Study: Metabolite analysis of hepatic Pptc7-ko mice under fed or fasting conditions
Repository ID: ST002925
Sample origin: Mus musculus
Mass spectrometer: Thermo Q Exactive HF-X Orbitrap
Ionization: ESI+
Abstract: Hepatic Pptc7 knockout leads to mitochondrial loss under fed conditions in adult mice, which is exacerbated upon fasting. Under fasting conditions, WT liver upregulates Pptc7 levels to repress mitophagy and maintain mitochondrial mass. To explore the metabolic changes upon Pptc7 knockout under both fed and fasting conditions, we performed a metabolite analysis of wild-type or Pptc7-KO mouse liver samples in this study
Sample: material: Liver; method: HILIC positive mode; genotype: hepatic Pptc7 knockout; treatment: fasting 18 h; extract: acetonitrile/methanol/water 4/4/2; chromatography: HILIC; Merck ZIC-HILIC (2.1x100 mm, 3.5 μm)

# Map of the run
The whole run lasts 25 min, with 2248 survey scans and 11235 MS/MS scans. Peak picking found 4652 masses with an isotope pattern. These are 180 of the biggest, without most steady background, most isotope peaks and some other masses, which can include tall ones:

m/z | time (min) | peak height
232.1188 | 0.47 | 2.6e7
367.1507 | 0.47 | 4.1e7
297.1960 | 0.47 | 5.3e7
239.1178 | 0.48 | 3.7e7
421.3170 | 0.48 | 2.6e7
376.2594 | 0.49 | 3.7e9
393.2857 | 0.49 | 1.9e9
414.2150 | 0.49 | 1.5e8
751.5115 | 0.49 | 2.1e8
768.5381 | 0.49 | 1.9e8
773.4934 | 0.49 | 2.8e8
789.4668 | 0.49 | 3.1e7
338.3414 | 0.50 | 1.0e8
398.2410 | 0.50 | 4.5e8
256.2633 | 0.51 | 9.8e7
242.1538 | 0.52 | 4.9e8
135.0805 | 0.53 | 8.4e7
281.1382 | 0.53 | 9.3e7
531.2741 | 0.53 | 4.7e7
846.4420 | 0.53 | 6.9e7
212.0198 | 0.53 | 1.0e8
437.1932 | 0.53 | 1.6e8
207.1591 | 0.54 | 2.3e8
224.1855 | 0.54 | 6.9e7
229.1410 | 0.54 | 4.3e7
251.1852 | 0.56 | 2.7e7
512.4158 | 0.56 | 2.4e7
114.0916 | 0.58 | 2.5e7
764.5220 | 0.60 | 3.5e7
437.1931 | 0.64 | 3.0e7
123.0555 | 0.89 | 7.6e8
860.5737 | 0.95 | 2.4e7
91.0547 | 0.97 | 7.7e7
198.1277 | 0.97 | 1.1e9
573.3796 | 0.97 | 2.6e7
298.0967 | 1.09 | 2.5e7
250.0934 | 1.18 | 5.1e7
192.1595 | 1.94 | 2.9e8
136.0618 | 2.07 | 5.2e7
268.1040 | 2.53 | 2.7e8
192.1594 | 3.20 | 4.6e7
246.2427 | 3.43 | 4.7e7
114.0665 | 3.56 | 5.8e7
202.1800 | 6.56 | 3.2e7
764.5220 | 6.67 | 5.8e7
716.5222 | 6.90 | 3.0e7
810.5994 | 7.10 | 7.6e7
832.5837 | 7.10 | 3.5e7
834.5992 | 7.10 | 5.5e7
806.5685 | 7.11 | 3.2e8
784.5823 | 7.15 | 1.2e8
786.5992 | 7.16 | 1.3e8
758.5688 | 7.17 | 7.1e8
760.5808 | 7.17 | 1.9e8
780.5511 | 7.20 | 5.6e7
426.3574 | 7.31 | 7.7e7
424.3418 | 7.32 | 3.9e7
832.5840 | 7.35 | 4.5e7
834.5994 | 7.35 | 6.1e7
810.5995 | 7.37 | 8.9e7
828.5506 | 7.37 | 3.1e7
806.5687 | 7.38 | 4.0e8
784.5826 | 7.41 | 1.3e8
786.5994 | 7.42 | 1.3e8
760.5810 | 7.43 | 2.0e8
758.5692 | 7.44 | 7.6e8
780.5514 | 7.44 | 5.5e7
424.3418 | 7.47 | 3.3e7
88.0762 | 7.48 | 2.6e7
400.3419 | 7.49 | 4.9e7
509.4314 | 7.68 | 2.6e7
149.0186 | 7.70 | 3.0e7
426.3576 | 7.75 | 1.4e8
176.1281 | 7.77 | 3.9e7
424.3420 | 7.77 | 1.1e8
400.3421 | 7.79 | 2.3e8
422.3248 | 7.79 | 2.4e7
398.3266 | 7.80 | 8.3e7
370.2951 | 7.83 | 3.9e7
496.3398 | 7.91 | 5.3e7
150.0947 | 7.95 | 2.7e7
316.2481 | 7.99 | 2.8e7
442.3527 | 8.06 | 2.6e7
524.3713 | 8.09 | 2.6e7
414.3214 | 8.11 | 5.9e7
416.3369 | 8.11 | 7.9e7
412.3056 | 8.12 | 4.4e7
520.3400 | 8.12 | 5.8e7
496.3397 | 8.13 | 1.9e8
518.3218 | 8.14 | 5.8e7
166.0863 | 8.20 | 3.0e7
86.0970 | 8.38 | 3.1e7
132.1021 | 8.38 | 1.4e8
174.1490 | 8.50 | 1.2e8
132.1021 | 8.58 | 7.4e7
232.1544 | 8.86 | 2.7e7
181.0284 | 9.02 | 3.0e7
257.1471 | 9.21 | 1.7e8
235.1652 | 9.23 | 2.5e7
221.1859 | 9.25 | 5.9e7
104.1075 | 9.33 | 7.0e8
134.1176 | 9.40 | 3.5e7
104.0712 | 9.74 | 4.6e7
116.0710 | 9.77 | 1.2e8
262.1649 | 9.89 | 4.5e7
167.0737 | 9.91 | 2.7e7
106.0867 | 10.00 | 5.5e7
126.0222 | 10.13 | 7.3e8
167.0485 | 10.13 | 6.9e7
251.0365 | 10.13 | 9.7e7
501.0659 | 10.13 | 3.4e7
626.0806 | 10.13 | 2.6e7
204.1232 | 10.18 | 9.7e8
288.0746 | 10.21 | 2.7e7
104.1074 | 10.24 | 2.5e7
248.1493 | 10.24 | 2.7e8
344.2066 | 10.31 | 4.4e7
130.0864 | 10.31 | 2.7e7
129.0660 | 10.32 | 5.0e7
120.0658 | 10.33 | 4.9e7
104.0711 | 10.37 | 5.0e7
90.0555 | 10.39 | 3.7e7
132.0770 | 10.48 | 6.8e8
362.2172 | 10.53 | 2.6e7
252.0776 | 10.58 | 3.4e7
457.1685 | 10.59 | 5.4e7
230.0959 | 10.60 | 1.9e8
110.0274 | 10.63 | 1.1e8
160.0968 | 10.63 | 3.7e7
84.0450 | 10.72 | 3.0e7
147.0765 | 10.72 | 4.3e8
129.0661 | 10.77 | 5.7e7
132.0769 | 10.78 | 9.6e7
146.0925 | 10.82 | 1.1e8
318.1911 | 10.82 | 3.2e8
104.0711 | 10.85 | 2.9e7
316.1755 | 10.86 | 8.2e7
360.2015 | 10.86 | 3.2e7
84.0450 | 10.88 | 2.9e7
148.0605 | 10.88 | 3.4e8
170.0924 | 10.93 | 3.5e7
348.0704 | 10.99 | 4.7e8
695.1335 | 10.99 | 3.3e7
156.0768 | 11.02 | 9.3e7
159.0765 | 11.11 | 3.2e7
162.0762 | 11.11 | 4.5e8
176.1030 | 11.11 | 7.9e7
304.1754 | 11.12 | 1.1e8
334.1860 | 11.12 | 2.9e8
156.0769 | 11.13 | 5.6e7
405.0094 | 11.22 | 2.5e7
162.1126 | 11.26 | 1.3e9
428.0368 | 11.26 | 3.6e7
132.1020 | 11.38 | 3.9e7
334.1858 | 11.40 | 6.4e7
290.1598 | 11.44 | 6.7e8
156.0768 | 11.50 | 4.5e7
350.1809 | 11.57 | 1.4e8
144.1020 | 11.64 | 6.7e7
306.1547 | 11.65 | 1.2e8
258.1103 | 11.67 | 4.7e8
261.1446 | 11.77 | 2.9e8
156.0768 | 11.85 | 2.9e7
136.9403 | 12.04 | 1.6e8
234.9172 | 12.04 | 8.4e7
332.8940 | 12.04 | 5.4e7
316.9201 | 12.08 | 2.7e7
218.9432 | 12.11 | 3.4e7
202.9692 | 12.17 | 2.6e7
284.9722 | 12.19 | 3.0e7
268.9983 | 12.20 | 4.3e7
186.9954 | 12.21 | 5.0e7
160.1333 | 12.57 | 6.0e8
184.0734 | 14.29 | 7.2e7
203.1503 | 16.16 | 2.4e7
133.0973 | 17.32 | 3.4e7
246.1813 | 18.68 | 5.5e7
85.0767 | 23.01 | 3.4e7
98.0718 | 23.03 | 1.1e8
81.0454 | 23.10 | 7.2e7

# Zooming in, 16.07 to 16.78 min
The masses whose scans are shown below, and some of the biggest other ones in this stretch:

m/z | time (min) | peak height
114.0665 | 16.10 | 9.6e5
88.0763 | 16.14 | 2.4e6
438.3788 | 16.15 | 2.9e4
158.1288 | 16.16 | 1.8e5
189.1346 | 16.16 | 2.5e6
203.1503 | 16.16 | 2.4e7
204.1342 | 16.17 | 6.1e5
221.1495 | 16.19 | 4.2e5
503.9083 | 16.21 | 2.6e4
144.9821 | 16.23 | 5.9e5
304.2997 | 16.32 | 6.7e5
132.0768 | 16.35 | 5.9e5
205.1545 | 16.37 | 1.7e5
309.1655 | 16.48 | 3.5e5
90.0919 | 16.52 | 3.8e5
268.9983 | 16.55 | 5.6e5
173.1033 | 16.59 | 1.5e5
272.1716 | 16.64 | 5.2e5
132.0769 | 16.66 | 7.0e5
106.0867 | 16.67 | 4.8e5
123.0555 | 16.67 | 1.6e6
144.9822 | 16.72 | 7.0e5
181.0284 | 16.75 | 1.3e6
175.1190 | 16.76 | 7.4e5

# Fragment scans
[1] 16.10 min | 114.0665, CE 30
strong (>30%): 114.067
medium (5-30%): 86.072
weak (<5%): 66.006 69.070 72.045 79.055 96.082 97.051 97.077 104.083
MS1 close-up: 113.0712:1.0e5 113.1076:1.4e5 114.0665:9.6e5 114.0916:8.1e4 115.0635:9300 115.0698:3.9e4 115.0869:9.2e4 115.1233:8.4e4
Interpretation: [M+H]+ of C4H7N3O; a weak lead is Creatinine, CN1CC(=O)NC1=N or something close to it. Estimated probability 0.53.
Peak assignments: 72.045 C3H6NO+ loss of CH2N2; 86.072 C3H8N3+ loss of CO; 114.067 C4H8N3O+ precursor
Chance of each structure: Creatinine, CN1CC(=O)NC1=N as [M+H]+ (0.38); Creatine, CN(CC(=O)O)C(=N)N as [M+H-H2O]+ (0.07); none of these (0.55)

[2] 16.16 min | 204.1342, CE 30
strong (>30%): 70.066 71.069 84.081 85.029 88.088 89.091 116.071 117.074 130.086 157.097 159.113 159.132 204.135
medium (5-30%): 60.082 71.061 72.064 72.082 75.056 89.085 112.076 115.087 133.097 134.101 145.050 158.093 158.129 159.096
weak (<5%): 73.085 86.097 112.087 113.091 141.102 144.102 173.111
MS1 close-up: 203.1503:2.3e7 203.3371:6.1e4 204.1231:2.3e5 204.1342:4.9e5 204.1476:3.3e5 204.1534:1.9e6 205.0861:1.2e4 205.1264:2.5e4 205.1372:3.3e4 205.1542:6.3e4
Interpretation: Best ion formula, uncertain: C8H18N3O3+. Estimated probability 0.69. Class: Carboxylic acids and derivatives. The spectrum may be mixed.
Peak assignments: 60.082 C3H10N+; 70.066 C4H8N+; 71.061 C3H7N2+; 72.082 C4H10N+; 75.056 C2H7N2O+; 84.081 C5H10N+; 85.029 C4H5O2+; 88.088 C3H10N3+; 112.076 C6H10NO+ loss of C2H8N2O2; 115.087 C5H11N2O+ loss of C3H7NO2; 116.071 C5H10NO2+ loss of C3H8N2O; 130.086 C6H12NO2+ loss of C2H6N2O; 133.097 C5H13N2O2+ loss of C3H5NO; 144.102 C7H14NO2+ loss of CH4N2O; 157.097 C7H13N2O2+ loss of CH5NO; 158.093 C6H12N3O2+ loss of C2H6O; 158.129 C7H16N3O+ loss of CH2O2; 159.113 C7H15N2O2+ loss of CH3NO; 204.135 C8H18N3O3+ precursor

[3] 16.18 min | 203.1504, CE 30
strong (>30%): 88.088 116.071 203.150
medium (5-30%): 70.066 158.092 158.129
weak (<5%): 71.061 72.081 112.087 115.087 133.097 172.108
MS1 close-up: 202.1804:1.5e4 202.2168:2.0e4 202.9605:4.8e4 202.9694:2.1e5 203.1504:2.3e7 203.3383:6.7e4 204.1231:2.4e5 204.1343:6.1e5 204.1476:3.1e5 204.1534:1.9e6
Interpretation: [M+H]+ of C8H18N4O2; best candidate, uncertain: Symmetric dimethylarginine, CN=C(NC)NCCCC(N)C(=O)O. Estimated probability 0.53.
Peak assignments: 70.066 C4H8N+; 71.061 C3H7N2+; 72.081 C4H10N+; 88.088 C3H10N3+; 115.087 C5H11N2O+ loss of C3H8N2O; 116.071 C5H10NO2+ loss of C3H9N3; 133.097 C5H13N2O2+ loss of C3H6N2; 158.092 C6H12N3O2+ loss of C2H7N; 158.129 C7H16N3O+ loss of CH3NO; 203.150 C8H19N4O2+ precursor
Chance of each structure for C8H18N4O2 [M+H]+: Symmetric dimethylarginine, CN=C(NC)NCCCC(N)C(=O)O (0.53); N,N-dimethylarginine, [H]N=C(NCCCC(N)C(=O)O)N(C)C (0.12); none of these (0.35)

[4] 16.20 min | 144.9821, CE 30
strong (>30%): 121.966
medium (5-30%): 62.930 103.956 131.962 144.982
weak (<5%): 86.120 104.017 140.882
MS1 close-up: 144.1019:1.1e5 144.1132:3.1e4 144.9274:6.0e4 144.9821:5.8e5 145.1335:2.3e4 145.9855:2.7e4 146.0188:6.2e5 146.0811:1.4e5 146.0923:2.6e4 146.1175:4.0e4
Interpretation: Reads as inorganic or metal-containing ion. Estimated probability 0.80.

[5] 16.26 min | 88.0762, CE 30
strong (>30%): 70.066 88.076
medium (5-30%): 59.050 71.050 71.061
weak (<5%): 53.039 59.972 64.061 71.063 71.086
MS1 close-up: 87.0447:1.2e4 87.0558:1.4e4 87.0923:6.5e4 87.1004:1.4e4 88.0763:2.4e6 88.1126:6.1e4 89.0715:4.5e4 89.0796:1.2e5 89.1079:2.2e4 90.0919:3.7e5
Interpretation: Ion C4H10NO+, likely [M+H]+ of C4H9NO; structure open. Estimated probability 0.85.
Peak assignments: 53.039 C4H5+ loss of H2O + NH3; 59.050 C3H7O+ loss of CH3N; 70.066 C4H8N+ loss of H2O; 71.050 C4H7O+ loss of NH3; 88.076 C4H10NO+ precursor
Chance of each structure for C4H9NO [M+H]+: 3-aminobut-3-en-2-ol, C=C(N)C(C)O (0.12); 1-aminobut-3-en-1-ol, C=CCC(N)O (0.04); 2-methylazetidin-2-ol, CC1(O)CCN1 (0.04); none of these (0.80)

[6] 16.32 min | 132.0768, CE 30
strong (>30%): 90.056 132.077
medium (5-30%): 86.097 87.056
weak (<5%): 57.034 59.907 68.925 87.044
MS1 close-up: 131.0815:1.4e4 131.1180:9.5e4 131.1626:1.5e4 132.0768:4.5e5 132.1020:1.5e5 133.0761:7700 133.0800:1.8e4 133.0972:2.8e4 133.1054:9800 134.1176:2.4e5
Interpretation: Likely Creatine, CN(CC(=O)O)C(=N)N (C4H9N3O2, [M+H]+). Estimated probability 0.87.
Peak assignments: 57.034 C3H5O+ loss of CH5N3O; 87.056 C3H7N2O+ loss of CH3NO; 90.056 C3H8NO2+ loss of CH2N2; 132.077 C4H10N3O2+ precursor
Chance of each structure for C4H9N3O2 [M+H]+: Creatine, CN(CC(=O)O)C(=N)N (0.87); none of these (0.13)

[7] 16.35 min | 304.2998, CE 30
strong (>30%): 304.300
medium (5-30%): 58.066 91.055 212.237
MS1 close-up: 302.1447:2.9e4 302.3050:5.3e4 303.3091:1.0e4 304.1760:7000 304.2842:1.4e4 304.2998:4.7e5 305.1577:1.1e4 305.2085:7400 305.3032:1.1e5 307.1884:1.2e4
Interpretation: [M]+ of C21H38N; a weak lead is Benzododecinium, CCCCCCCCCCCC[N+](C)(C)Cc1ccccc1 or something close to it. Estimated probability 0.53.
Peak assignments: 58.066 C3H8N+; 91.055 C7H7+; 212.237 C14H30N+ loss of C7H8; 304.300 C21H38N+ precursor

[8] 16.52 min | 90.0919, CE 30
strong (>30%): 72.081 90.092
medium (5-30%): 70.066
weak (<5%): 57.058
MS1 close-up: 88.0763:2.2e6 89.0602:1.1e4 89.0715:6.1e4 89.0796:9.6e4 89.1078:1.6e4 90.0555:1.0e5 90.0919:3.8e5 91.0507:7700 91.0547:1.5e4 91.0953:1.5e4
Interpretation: Neutral losses: H2O to 72.081. Small ions: 72.081 C4H10N+.

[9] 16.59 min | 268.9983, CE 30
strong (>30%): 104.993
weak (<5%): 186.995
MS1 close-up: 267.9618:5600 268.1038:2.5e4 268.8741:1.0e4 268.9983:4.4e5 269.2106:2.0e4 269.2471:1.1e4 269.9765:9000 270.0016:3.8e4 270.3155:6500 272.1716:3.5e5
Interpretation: Reads as salt cluster ion (C6H9O6Na4+). Estimated probability 0.97.

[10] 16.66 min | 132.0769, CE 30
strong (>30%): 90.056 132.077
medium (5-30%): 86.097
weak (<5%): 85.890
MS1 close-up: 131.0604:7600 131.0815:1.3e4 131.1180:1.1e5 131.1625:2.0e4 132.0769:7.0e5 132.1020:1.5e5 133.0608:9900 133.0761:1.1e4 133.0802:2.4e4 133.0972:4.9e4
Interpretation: Ion C4H10N3O2+, likely [M+H]+ of C4H9N3O2; structure open. Estimated probability 0.77. Class: Carboxylic acids and derivatives.
Peak assignments: 90.056 C3H8NO2+ loss of CH2N2; 132.077 C4H10N3O2+ precursor
Chance of each structure for C4H9N3O2 [M+H]+: Creatine, CN(CC(=O)O)C(=N)N (0.38); 2-carbamimidamidopropanoic acid, CC(NC(=N)N)C(=O)O (0.06); none of these (0.56)

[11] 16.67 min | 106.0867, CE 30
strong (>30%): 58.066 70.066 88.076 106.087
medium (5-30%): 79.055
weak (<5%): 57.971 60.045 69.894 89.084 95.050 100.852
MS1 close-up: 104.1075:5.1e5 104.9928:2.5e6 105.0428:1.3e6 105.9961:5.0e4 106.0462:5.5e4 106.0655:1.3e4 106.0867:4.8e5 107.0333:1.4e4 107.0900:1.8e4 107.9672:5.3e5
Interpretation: [M+H]+ of C4H11NO2; best candidate, uncertain: Diethanolamine, OCCNCCO. Estimated probability 0.61.
Peak assignments: 58.066 C3H8N+ loss of CH4O2; 70.066 C4H8N+ loss of 2 H2O; 88.076 C4H10NO+ loss of H2O; 106.087 C4H12NO2+ precursor
Chance of each structure for C4H11NO2 [M+H]+: Diethanolamine, OCCNCCO (0.61); none of these (0.39)

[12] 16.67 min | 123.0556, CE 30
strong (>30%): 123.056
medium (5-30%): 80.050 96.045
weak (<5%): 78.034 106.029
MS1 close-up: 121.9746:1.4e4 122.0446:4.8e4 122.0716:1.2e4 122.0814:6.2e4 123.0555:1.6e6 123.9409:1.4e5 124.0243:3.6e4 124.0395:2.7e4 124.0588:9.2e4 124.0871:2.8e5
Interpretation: [M+H]+ of C6H6N2O; best candidate, uncertain: Nicotinamide, NC(=O)c1cccnc1. Estimated probability 0.65.
Peak assignments: 78.034 C5H4N+ loss of CH3NO; 80.050 C5H6N+ loss of HNCO; 96.045 C5H6NO+ loss of HCN; 106.029 C6H4NO+ loss of NH3; 123.056 C6H7N2O+ precursor
Chance of each structure for C6H6N2O [M+H]+: Nicotinamide, NC(=O)c1cccnc1 (0.65); none of these (0.35)

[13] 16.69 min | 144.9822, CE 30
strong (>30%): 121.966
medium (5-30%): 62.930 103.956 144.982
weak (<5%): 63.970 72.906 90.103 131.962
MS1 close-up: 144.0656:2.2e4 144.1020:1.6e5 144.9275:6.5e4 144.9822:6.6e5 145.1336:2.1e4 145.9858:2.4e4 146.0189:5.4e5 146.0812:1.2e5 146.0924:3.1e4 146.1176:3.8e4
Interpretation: Reads as inorganic or metal-containing ion. Estimated probability 0.80.

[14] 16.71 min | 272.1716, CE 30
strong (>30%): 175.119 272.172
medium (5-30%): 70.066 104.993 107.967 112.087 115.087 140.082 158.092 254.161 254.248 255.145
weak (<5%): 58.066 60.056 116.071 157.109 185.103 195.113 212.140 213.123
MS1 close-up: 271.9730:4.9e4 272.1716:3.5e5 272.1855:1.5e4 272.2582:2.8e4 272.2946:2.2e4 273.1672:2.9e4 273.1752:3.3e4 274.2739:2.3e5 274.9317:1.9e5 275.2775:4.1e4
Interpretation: [M+H]+ of C11H21N5O3; a weak lead is Prolylarginine, N=C(N)NCCCC(NC(=O)C1CCCN1)C(=O)O or something close to it. Estimated probability 0.61.
Peak assignments: 70.066 C4H8N+; 112.087 C5H10N3+; 115.087 C5H11N2O+; 116.071 C5H10NO2+; 140.082 C6H10N3O+; 158.092 C6H12N3O2+; 175.119 C6H15N4O2+ loss of C5H7NO; 254.161 C11H20N5O2+ loss of H2O; 255.145 C11H19N4O3+ loss of NH3; 272.172 C11H22N5O3+ precursor

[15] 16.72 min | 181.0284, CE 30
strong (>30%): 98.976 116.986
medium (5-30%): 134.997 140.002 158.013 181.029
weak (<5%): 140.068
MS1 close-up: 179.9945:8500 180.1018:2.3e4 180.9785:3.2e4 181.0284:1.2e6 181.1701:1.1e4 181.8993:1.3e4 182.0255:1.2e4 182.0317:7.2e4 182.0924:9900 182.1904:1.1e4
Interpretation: Reads as calcium adduct ion (CaC6H9N2O2+). Estimated probability 0.89.

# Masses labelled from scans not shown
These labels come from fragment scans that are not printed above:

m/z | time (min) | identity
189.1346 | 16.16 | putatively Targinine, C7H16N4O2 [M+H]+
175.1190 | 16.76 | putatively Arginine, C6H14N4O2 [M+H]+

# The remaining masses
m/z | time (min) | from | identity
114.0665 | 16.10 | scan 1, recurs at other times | tentatively Creatinine or an isomer, C4H7N3O [M+H]+ (perhaps background, or a peak's tail)
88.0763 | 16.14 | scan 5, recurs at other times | probably C4H9NO [M+H]+ (perhaps background, or a peak's tail)
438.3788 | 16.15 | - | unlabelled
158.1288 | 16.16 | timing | probably an in-source fragment of the molecule that gives 203.1503 (tentatively Symmetric dimethylarginine)
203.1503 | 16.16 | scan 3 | tentatively Symmetric dimethylarginine, C8H18N4O2 [M+H]+
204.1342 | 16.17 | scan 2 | tentatively C8H18N3O3+ (the spectrum may be mixed)
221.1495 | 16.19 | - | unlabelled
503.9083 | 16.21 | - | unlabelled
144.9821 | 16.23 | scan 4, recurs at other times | probably an inorganic or metal-containing ion (perhaps background, or a peak's tail)
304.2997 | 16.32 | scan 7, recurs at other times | tentatively Benzododecinium or an isomer, C21H38N [M]+, usually a lab contaminant (perhaps background, or a peak's tail)
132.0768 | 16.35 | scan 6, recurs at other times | likely Creatine, C4H9N3O2 [M+H]+ (perhaps background, or a peak's tail)
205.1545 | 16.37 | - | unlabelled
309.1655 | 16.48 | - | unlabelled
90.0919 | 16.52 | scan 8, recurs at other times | unlabelled (perhaps background, or a peak's tail)
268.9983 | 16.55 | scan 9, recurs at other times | probably a salt cluster ion (perhaps background, or a peak's tail)
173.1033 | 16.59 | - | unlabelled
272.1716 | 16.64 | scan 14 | tentatively Prolylarginine or an isomer, C11H21N5O3 [M+H]+
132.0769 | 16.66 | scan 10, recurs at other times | probably C4H9N3O2 [M+H]+ (perhaps background, or a peak's tail)
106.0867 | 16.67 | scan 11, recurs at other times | tentatively Diethanolamine, C4H11NO2 [M+H]+, usually a lab contaminant (perhaps background, or a peak's tail)
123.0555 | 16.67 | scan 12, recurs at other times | tentatively Nicotinamide, C6H6N2O [M+H]+ (perhaps background, or a peak's tail)
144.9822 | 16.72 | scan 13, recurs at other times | probably an inorganic or metal-containing ion (perhaps background, or a peak's tail)
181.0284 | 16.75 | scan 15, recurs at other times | probably a calcium adduct ion (perhaps background, or a peak's tail)

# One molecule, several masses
- At 16.16 min, 2 masses probably come from one molecule, tentatively Symmetric dimethylarginine (C8H18N4O2): 203.1503 [M+H]+ and 158.1288 fragment.